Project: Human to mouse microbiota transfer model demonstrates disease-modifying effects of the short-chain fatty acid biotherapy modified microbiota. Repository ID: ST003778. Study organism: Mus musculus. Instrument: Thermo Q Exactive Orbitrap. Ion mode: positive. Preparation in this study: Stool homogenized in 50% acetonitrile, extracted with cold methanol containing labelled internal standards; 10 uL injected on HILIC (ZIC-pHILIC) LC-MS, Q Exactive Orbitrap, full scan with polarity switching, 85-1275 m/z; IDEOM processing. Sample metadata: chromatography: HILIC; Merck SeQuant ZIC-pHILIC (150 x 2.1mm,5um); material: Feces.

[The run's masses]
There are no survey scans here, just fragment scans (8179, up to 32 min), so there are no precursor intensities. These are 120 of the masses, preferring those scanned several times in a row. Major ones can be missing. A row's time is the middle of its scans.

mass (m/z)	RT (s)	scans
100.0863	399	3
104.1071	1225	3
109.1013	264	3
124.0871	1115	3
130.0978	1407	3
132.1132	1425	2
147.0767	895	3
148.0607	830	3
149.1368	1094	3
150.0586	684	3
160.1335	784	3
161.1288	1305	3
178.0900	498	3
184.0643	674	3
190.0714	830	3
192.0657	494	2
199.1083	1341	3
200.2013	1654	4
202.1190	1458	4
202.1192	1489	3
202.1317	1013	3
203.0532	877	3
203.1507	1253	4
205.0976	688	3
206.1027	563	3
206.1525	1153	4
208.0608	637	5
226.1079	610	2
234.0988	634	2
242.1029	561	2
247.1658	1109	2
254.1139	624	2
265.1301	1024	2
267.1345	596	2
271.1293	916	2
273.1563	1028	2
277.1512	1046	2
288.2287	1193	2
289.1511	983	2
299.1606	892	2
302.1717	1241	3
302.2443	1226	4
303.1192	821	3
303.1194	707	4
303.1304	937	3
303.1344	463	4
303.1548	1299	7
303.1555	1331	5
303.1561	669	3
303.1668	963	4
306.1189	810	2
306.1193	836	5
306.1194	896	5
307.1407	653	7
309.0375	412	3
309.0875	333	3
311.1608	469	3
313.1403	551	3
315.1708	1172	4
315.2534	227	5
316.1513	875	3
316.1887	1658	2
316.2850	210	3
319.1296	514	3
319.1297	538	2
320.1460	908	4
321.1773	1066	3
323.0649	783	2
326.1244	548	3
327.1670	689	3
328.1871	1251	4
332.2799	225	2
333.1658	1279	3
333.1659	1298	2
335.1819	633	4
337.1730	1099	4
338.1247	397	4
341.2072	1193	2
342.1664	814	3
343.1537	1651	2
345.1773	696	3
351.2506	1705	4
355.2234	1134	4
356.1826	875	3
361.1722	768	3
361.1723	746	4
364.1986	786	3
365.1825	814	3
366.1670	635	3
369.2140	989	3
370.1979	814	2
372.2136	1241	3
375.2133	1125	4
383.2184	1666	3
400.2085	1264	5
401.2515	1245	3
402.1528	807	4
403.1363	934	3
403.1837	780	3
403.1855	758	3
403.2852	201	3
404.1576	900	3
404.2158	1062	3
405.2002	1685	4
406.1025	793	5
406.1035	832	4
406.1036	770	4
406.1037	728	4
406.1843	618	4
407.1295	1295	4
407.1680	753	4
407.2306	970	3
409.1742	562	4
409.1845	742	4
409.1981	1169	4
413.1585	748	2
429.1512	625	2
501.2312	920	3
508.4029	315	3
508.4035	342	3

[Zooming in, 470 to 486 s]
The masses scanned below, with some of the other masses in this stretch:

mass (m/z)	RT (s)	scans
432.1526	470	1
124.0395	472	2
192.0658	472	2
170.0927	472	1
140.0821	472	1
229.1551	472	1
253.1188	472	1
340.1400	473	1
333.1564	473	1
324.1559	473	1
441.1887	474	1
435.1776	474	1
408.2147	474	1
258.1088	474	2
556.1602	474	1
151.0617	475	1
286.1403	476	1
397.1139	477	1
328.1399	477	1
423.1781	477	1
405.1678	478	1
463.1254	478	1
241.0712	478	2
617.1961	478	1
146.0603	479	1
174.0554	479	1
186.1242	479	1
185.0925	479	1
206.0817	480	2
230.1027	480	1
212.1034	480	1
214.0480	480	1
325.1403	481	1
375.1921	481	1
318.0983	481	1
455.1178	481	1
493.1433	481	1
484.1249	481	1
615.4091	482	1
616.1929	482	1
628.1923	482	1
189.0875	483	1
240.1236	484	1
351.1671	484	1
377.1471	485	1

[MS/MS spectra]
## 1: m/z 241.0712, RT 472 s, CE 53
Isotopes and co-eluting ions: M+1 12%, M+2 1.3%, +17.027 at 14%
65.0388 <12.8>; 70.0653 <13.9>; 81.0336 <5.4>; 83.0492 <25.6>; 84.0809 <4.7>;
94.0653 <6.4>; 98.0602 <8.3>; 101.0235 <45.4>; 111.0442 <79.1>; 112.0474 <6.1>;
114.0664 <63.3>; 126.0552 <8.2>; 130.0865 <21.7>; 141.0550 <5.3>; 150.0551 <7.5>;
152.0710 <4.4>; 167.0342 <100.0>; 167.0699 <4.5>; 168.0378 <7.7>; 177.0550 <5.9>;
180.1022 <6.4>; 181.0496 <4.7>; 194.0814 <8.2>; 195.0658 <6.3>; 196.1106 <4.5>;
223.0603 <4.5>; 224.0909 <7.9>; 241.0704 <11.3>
Mass differences fit C6H8O6 to 65.0388. By mass alone: 141.0550 C7H9O3+, 114.0664 C4H8N3O+, 111.0442 C6H7O2+, 101.0235 C4H5O3+, 98.0602 C5H8NO+, 94.0653 C6H8N+, 83.0492 C5H7O+, 81.0336 C5H5O+, 70.0653 C4H8N+, 65.0388 C5H5+.

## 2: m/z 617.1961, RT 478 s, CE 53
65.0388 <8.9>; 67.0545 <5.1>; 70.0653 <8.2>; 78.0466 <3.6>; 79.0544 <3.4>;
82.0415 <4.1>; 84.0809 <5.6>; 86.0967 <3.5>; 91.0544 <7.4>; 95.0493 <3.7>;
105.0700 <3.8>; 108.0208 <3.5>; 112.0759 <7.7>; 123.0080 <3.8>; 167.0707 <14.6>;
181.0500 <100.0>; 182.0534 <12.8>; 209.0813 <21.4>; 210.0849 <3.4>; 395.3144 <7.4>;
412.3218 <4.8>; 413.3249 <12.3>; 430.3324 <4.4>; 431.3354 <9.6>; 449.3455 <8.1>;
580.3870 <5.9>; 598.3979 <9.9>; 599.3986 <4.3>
By mass alone: 167.0707 C9H11O3+, 112.0759 C6H10NO+, 91.0544 C7H7+, 84.0809 C5H10N+, 70.0653 C4H8N+, 67.0545 C5H7+, 65.0388 C5H5+. Formula candidates: C22H38N2O16P+, score 0.22. The spectrum may be mixed.

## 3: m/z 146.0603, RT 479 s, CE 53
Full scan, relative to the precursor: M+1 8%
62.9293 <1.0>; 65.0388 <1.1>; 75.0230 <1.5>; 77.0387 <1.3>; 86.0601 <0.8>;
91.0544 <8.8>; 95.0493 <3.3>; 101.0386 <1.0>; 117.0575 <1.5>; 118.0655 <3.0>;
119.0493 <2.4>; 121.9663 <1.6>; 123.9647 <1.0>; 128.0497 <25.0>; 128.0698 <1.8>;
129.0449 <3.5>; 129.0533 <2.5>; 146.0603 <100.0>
Composition C9H8NO+; not identified further. Class: Isoquinolines and derivatives. May be an in-source fragment.
Annotated peaks: 146.0603: precursor; 128.0497: C9H6N+ (loss of H2O); 119.0493: C8H7O+ (loss of HCN); 118.0655: C8H8N+ (loss of CO); 101.0386: C8H5+ (loss of CH3NO); 91.0544: C7H7+ (loss of C2HNO); 77.0387: C6H5+ (loss of C3H3NO); 65.0388: C5H5+ (loss of C4H3NO)

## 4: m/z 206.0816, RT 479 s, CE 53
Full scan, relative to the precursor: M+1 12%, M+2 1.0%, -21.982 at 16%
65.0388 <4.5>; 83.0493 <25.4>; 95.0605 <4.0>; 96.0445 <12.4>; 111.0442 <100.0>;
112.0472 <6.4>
Composition C11H12NO3+; not identified further.
Annotated peaks: 111.0442: C6H7O2+ (loss of C5H5NO); 96.0445: C5H6NO+; 83.0493: C5H7O+; 65.0388: C5H5+

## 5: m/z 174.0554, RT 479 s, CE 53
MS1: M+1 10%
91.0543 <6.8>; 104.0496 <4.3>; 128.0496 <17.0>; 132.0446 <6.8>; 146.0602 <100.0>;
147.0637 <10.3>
Composition C10H8NO2+; not identified further.
Annotated peaks: 146.0602: C9H8NO+ (loss of CO); 132.0446: C8H6NO+ (loss of C2H2O); 128.0496: C9H6N+ (loss of CH2O2); 104.0496: C7H6N+ (loss of C3H2O2); 91.0543: C7H7+ (loss of C3HNO2)

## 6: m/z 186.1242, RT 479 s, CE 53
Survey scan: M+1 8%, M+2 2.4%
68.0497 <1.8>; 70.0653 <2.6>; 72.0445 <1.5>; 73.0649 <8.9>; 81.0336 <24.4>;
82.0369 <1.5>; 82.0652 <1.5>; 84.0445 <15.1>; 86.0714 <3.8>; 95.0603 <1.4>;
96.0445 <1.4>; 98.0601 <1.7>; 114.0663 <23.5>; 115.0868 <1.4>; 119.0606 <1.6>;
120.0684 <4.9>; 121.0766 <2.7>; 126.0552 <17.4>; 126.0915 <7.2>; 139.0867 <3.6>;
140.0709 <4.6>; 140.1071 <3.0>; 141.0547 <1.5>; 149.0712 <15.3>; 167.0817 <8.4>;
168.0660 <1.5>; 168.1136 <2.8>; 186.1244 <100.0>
Composition C8H16N3O2+; not identified further.
Annotated peaks: 186.1244: precursor; 168.1136: C8H14N3O+ (loss of H2O); 140.0709: C7H10NO2+ (loss of CH6N2); 139.0867: C7H11N2O+ (loss of CH5NO); 126.0915: C7H12NO+ (loss of CH4N2O); 126.0552: C6H8NO2+ (loss of C2H8N2); 121.0766: C7H9N2+; 120.0684: C7H8N2+•; 119.0606: C7H7N2+; 115.0868: C5H11N2O+ (loss of C3H5NO); 114.0663: C4H8N3O+ (loss of C4H8O); 98.0601: C5H8NO+ (loss of C3H8N2O); 96.0445: C5H6NO+ (loss of C3H10N2O); 95.0603: C5H7N2+ (loss of C3H9NO2); 86.0714: C3H8N3+; 84.0445: C4H6NO+; 82.0652: C5H8N+; 81.0336: C5H5O+; 73.0649: C4H9O+; 72.0445: C3H6NO+; 70.0653: C4H8N+; 68.0497: C4H6N+

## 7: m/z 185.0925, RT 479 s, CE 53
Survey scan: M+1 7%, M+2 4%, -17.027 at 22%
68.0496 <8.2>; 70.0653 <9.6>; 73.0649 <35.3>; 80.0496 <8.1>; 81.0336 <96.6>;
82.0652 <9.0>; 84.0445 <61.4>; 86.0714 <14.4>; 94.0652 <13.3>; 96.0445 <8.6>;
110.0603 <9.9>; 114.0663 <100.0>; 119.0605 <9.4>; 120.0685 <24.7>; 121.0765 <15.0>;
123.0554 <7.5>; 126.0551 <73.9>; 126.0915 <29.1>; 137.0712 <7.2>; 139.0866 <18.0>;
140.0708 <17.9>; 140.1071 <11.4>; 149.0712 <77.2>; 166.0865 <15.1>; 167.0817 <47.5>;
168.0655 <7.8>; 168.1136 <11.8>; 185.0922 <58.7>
Composition C8H13N2O3+; not identified further.
Annotated peaks: 185.0922: precursor; 168.0655: C8H10NO3+ (loss of NH3); 167.0817: C8H11N2O2+ (loss of H2O); 149.0712: C8H9N2O+ (loss of 2 H2O); 140.0708: C7H10NO2+ (loss of CH3NO); 139.0866: C7H11N2O+ (loss of CH2O2); 137.0712: C7H9N2O+ (loss of CH4O2); 126.0915: C7H12NO+ (loss of CHNO2); 126.0551: C6H8NO2+ (loss of C2H5NO); 123.0554: C6H7N2O+ (loss of C2H6O2); 121.0765: C7H9N2+ (loss of CH2O2 + H2O); 120.0685: C7H8N2+•; 119.0605: C7H7N2+; 110.0603: C6H8NO+ (loss of C2H5NO2); 96.0445: C5H6NO+ (loss of C3H7NO2); 94.0652: C6H8N+ (loss of C2H5NO3); 84.0445: C4H6NO+; 82.0652: C5H8N+; 81.0336: C5H5O+; 80.0496: C5H6N+; 73.0649: C4H9O+; 70.0653: C4H8N+; 68.0496: C4H6N+

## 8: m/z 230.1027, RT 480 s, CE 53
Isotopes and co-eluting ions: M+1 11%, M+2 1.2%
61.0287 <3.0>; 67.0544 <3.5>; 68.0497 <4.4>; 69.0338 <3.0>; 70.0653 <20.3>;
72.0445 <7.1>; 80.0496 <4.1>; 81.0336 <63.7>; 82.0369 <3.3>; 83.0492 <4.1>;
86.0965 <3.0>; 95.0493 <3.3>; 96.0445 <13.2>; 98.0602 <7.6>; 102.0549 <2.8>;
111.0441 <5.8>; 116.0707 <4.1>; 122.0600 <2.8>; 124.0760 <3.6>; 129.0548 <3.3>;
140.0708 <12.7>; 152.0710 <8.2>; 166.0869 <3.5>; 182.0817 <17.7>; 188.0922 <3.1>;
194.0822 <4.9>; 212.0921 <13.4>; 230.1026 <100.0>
Composition C10H16NO5+; not identified further.
Annotated peaks: 230.1026: precursor; 212.0921: C10H14NO4+ (loss of H2O); 194.0822: C10H12NO3+ (loss of 2 H2O); 188.0922: C8H14NO4+ (loss of C2H2O); 182.0817: C9H12NO3+ (loss of CH4O2); 166.0869: C9H12NO2+ (loss of CH2O2 + H2O); 152.0710: C8H10NO2+ (loss of C2H6O3); 140.0708: C7H10NO2+ (loss of C3H6O3); 129.0548: C6H9O3+; 124.0760: C7H10NO+; 122.0600: C7H8NO+; 116.0707: C5H10NO2+; 111.0441: C6H7O2+; 102.0549: C4H8NO2+; 98.0602: C5H8NO+; 96.0445: C5H6NO+; 95.0493: C6H7O+; 86.0965: C5H12N+; 83.0492: C5H7O+; 81.0336: C5H5O+; 80.0496: C5H6N+; 72.0445: C3H6NO+; 70.0653: C4H8N+; 69.0338: C4H5O+; 68.0497: C4H6N+; 67.0544: C5H7+; 61.0287: C2H5O2+

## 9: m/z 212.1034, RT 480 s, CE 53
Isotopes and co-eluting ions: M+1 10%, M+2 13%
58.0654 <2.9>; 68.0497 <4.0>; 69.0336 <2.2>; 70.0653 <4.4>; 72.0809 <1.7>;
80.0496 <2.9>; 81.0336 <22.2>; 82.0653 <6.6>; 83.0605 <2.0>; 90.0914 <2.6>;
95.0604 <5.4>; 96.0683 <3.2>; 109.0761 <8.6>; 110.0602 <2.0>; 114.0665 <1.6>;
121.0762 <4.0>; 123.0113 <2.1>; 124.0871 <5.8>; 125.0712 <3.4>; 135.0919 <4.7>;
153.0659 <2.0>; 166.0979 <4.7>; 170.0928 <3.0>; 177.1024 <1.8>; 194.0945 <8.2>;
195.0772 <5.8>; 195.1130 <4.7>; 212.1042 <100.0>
C9H14N3O3+; most likely C9H13N3O3 as [M+H]+. No structure assigned.
Annotated peaks: 212.1042: precursor; 195.0772: C9H11N2O3+ (loss of NH3); 170.0928: C7H12N3O2+ (loss of C2H2O); 166.0979: C8H12N3O+ (loss of CH2O2); 153.0659: C7H9N2O2+ (loss of C2H5NO); 135.0919: C8H11N2+ (loss of CH3NO3); 125.0712: C6H9N2O+ (loss of C3H5NO2); 124.0871: C6H10N3+ (loss of C3H4O3); 121.0762: C7H9N2+ (loss of C2H5NO3); 114.0665: C4H8N3O+ (loss of C5H6O2); 110.0602: C6H8NO+; 109.0761: C6H9N2+; 95.0604: C5H7N2+; 83.0605: C4H7N2+; 82.0653: C5H8N+; 81.0336: C5H5O+; 80.0496: C5H6N+; 72.0809: C4H10N+; 70.0653: C4H8N+; 69.0336: C4H5O+; 68.0497: C4H6N+; 58.0654: C3H8N+
Chance of each structure for C9H13N3O3 [M+H]+: N-Acetyl-3-methylhistidine, CC(=O)NC(Cc1cncn1C)C(=O)O, p=29%; N=C1CCN2C(=N1)OC1CC(CO)OC12, p=13%; not listed, p=58%

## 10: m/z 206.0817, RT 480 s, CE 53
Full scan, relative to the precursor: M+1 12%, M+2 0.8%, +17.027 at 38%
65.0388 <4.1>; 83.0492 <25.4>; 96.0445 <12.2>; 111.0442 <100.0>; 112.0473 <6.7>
Composition C11H12NO3+; not identified further.
Annotated peaks: 111.0442: C6H7O2+ (loss of C5H5NO); 96.0445: C5H6NO+; 83.0492: C5H7O+; 65.0388: C5H5+

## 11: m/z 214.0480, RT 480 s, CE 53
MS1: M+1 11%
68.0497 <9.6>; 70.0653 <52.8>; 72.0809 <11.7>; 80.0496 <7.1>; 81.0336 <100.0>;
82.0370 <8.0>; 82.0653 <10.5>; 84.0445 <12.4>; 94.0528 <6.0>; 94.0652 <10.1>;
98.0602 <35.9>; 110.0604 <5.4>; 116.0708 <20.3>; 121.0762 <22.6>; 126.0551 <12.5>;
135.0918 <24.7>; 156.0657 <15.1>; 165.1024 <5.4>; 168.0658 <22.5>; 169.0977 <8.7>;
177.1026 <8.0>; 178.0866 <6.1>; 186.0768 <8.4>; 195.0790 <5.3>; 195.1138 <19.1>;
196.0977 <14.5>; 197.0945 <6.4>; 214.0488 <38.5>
Best ion formula, uncertain: C10H9NNaO3+. This ion alone may not settle the call.

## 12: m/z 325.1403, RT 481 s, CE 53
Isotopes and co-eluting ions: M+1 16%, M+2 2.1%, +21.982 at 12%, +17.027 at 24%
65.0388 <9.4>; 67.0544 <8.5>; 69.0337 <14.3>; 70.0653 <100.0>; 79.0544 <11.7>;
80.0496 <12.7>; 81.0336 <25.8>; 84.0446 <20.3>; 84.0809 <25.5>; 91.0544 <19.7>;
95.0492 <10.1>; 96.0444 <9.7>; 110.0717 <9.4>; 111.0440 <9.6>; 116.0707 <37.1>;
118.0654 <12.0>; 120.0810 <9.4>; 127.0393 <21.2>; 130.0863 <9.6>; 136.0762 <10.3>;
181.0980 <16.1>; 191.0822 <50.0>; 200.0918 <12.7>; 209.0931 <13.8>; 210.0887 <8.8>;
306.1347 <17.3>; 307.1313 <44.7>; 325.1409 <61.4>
Best ion formula, uncertain: C15H21N2O6+.
Annotated peaks: 325.1409: precursor; 209.0931: C10H13N2O3+; 200.0918: C9H14NO4+; 191.0822: C10H11N2O2+; 181.0980: C9H13N2O2+; 136.0762: C8H10NO+; 130.0863: C6H12NO2+; 127.0393: C6H7O3+; 120.0810: C8H10N+; 118.0654: C8H8N+; 116.0707: C5H10NO2+; 111.0440: C6H7O2+; 96.0444: C5H6NO+; 95.0492: C6H7O+; 91.0544: C7H7+; 84.0809: C5H10N+; 84.0446: C4H6NO+; 81.0336: C5H5O+; 80.0496: C5H6N+; 79.0544: C6H7+; 70.0653: C4H8N+; 69.0337: C4H5O+; 67.0544: C5H7+; 65.0388: C5H5+

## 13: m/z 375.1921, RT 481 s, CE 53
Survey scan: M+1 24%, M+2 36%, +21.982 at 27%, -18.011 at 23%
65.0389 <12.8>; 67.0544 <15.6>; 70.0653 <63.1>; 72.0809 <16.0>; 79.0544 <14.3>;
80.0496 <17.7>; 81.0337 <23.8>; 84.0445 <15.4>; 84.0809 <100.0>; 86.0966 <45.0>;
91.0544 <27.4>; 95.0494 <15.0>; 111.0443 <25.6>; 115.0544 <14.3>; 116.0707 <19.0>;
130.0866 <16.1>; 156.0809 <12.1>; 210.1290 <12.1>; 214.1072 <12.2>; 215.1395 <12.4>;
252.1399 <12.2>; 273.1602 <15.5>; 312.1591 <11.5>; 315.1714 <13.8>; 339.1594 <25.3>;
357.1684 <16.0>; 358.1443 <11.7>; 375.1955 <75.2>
Mass differences fit C2H4O2 to 315.1714. Formula candidates: C20H27N2O5+, score 0.57. If C20H27N2O5+: fragments: 315.1714 C18H23N2O3+, 312.1591 C19H22NO3+, 273.1602 C16H21N2O2+, 215.1395 C10H19N2O3+, 214.1072 C10H16NO4+, 210.1290 C15H16N+, 156.0809 C11H10N+, 130.0866 C6H12NO2+, 116.0707 C5H10NO2+, 115.0544 C9H7+, 111.0443 C6H7O2+, 95.0494 C6H7O+, 91.0544 C7H7+, 86.0966 C5H12N+, 84.0809 C5H10N+, 84.0445 C4H6NO+, 81.0337 C5H5O+, 80.0496 C5H6N+, 79.0544 C6H7+, 72.0809 C4H10N+, 70.0653 C4H8N+, 67.0544 C5H7+, 65.0389 C5H5+.

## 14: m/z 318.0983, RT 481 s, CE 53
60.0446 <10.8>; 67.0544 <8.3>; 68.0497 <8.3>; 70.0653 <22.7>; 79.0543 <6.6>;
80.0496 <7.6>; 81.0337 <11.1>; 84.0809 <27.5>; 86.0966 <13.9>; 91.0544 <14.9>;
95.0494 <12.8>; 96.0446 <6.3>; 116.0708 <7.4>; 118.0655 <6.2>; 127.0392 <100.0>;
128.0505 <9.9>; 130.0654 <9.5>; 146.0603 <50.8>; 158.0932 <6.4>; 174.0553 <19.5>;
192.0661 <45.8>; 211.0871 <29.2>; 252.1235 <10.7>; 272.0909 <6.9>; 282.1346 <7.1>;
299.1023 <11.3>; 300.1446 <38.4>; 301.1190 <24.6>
By mass alone: 130.0654 C9H8N+, 127.0392 C6H7O3+, 118.0655 C8H8N+, 116.0708 C5H10NO2+, 96.0446 C5H6NO+, 95.0494 C6H7O+, 91.0544 C7H7+, 86.0966 C5H12N+, 84.0809 C5H10N+, 81.0337 C5H5O+, 80.0496 C5H6N+, 79.0543 C6H7+, 70.0653 C4H8N+, 68.0497 C4H6N+, 67.0544 C5H7+, 60.0446 C2H6NO+. Formula candidates: C16H16NO6+, score 0.47. The spectrum may be mixed.

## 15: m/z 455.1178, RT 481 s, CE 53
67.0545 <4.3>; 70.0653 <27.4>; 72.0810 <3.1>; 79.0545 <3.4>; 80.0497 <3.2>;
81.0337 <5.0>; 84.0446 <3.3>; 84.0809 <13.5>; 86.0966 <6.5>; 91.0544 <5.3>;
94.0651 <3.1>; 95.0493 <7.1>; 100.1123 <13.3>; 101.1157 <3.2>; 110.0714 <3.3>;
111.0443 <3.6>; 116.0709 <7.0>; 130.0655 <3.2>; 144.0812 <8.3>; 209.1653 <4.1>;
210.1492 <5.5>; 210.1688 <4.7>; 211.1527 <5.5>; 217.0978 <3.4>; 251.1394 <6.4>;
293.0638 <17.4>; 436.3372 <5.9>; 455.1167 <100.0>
Mass differences fit C6H10O5 to 293.0638. Formula candidates: C14H24N4O11P+, score 0.76. If right, neutral C14H23N4O11P, [M+H]+. If C14H24N4O11P+: fragments: 293.0638 C7H18O10P+, 251.1394 C13H19N2O3+, 217.0978 C12H13N2O2+, 210.1492 C12H20NO2+, 209.1653 C12H21N2O+, 144.0812 C10H10N+, 130.0655 C9H8N+, 116.0709 C5H10NO2+, 111.0443 C6H7O2+, 110.0714 C5H8N3+, 100.1123 C6H14N+, 95.0493 C6H7O+, 94.0651 C6H8N+, 91.0544 C7H7+, 86.0966 C5H12N+, 84.0809 C5H10N+, 84.0446 C4H6NO+, 81.0337 C5H5O+, 80.0497 C5H6N+, 79.0545 C6H7+, 72.0810 C4H10N+, 70.0653 C4H8N+, 67.0545 C5H7+. The spectrum may be mixed.

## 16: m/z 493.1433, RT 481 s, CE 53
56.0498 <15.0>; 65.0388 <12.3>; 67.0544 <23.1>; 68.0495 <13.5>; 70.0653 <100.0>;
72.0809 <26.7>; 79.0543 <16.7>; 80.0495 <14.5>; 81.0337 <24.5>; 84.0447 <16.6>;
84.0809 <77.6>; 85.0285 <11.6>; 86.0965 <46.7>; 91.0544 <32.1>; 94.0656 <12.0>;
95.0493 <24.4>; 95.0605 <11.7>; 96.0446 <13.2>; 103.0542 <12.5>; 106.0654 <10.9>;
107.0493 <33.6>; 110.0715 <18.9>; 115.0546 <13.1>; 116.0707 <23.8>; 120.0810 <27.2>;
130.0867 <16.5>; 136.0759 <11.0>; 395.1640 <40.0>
By mass alone: 136.0759 C8H10NO+, 130.0867 C6H12NO2+, 120.0810 C8H10N+, 116.0707 C5H10NO2+, 115.0546 C9H7+, 110.0715 C5H8N3+, 107.0493 C7H7O+, 106.0654 C7H8N+, 103.0542 C8H7+, 96.0446 C5H6NO+, 95.0605 C5H7N2+, 95.0493 C6H7O+, 94.0656 C6H8N+, 91.0544 C7H7+, 86.0965 C5H12N+, 85.0285 C4H5O2+, 84.0809 C5H10N+, 84.0447 C4H6NO+, 81.0337 C5H5O+, 80.0495 C5H6N+, 79.0543 C6H7+, 72.0809 C4H10N+, 70.0653 C4H8N+, 68.0495 C4H6N+, 67.0544 C5H7+, 65.0388 C5H5+, 56.0498 C3H6N+. Formula candidates: C29H22ClN4O2+, score 0.16; C17H25N4O13+, score 0.08. The spectrum may be mixed.

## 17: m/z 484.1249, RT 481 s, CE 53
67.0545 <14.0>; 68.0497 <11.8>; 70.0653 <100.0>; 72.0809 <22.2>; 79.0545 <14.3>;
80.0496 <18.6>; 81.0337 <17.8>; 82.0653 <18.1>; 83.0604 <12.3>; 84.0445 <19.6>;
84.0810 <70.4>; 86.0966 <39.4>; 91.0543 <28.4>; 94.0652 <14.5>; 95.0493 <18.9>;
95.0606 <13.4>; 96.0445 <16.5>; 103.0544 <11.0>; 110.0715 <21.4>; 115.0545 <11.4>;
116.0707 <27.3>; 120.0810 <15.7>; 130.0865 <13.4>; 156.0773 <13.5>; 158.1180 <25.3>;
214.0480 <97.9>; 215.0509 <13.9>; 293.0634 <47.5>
By mass alone: 158.1180 C8H16NO2+, 156.0773 C6H10N3O2+, 130.0865 C6H12NO2+, 120.0810 C8H10N+, 116.0707 C5H10NO2+, 115.0545 C9H7+, 110.0715 C5H8N3+, 103.0544 C8H7+, 96.0445 C5H6NO+, 95.0606 C5H7N2+, 95.0493 C6H7O+, 94.0652 C6H8N+, 91.0543 C7H7+, 86.0966 C5H12N+, 84.0810 C5H10N+, 84.0445 C4H6NO+, 83.0604 C4H7N2+, 82.0653 C5H8N+, 81.0337 C5H5O+, 80.0496 C5H6N+, 79.0545 C6H7+, 72.0809 C4H10N+, 70.0653 C4H8N+, 68.0497 C4H6N+, 67.0545 C5H7+. The spectrum may be mixed.

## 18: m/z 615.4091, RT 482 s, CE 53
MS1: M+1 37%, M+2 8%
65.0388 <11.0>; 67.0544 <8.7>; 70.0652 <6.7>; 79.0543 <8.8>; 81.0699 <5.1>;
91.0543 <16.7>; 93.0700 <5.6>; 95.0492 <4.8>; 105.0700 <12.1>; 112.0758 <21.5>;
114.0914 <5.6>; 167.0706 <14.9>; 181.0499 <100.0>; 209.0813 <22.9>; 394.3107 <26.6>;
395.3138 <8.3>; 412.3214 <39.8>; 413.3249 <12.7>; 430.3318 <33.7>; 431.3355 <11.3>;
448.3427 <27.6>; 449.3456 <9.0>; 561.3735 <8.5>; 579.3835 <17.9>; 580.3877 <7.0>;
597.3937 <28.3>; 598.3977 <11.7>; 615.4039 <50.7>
By mass alone: 114.0914 C6H12NO+, 112.0758 C6H10NO+, 105.0700 C8H9+, 93.0700 C7H9+, 91.0543 C7H7+, 81.0699 C6H9+, 79.0543 C6H7+, 70.0652 C4H8N+, 67.0544 C5H7+, 65.0388 C5H5+.

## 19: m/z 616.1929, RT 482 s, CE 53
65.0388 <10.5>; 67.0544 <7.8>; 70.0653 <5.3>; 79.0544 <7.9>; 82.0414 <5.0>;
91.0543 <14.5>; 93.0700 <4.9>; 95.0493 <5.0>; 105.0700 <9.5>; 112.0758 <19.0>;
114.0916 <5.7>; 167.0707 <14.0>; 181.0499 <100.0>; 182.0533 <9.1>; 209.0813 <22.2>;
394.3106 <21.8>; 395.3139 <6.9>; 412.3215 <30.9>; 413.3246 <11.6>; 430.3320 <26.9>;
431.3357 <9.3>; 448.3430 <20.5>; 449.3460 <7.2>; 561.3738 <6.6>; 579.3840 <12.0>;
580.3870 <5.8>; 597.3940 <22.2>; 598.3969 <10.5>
By mass alone: 167.0707 C9H11O3+, 114.0916 C6H12NO+, 112.0758 C6H10NO+, 105.0700 C8H9+, 95.0493 C6H7O+, 91.0543 C7H7+, 79.0544 C6H7+, 70.0653 C4H8N+, 67.0544 C5H7+, 65.0388 C5H5+. The spectrum may be mixed.

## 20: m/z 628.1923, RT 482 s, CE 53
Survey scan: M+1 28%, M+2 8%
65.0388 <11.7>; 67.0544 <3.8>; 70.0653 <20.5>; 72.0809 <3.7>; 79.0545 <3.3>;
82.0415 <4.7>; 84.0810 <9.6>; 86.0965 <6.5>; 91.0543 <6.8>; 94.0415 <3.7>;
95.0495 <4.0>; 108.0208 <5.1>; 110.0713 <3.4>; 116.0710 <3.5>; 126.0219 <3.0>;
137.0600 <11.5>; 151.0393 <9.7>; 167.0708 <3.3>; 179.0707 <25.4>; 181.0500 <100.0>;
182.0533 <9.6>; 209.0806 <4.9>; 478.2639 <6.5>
By mass alone: 137.0600 C8H9O2+, 91.0543 C7H7+, 86.0965 C5H12N+, 84.0810 C5H10N+, 70.0653 C4H8N+, 65.0388 C5H5+.

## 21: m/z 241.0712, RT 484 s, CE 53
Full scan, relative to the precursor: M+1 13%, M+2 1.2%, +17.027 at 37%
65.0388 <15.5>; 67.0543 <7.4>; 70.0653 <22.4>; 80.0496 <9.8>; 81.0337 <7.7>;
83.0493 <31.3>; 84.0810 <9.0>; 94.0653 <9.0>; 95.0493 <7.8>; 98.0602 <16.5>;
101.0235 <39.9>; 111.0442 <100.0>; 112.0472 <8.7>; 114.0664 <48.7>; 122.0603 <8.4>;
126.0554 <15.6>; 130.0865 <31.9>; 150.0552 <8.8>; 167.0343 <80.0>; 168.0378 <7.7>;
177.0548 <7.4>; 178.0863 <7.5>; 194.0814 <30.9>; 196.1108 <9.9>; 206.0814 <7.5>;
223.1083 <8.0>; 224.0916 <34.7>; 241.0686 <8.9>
Mass differences fit C6H8O6 to 65.0388. By mass alone: 122.0603 C7H8NO+, 114.0664 C4H8N3O+, 111.0442 C6H7O2+, 101.0235 C4H5O3+, 98.0602 C5H8NO+, 95.0493 C6H7O+, 94.0653 C6H8N+, 83.0493 C5H7O+, 81.0337 C5H5O+, 80.0496 C5H6N+, 70.0653 C4H8N+, 67.0543 C5H7+, 65.0388 C5H5+.

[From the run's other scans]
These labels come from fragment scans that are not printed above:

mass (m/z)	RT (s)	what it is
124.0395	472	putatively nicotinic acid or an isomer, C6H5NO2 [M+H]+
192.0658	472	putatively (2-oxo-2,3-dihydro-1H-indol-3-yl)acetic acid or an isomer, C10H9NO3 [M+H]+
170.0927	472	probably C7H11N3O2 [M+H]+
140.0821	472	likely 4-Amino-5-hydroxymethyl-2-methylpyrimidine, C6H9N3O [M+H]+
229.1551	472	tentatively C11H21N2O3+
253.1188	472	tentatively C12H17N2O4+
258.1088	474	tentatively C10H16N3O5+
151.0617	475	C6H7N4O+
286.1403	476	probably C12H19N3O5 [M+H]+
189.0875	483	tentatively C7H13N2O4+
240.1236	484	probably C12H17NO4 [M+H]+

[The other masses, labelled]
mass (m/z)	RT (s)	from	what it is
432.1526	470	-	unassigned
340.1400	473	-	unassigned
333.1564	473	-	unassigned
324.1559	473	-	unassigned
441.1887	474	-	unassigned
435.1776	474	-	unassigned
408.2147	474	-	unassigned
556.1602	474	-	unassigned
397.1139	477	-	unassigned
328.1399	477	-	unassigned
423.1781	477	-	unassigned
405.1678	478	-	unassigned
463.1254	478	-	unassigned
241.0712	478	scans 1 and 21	unassigned
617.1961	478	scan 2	unassigned
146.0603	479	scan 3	C9H8NO+
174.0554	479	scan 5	C10H8NO2+
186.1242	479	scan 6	C8H16N3O2+
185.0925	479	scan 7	C8H13N2O3+
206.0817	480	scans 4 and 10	C11H12NO3+
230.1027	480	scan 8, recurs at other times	C10H16NO5+ (perhaps background, or a peak's tail)
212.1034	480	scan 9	probably C9H13N3O3 [M+H]+
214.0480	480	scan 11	tentatively C10H9NNaO3+
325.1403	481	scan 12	tentatively C15H21N2O6+
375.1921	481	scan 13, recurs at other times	unassigned (perhaps background, or a peak's tail)
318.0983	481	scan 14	unassigned
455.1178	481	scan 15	unassigned
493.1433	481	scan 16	unassigned
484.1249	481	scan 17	unassigned
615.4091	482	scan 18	unassigned
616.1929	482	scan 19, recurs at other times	unassigned (perhaps background, or a peak's tail)
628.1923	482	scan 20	unassigned
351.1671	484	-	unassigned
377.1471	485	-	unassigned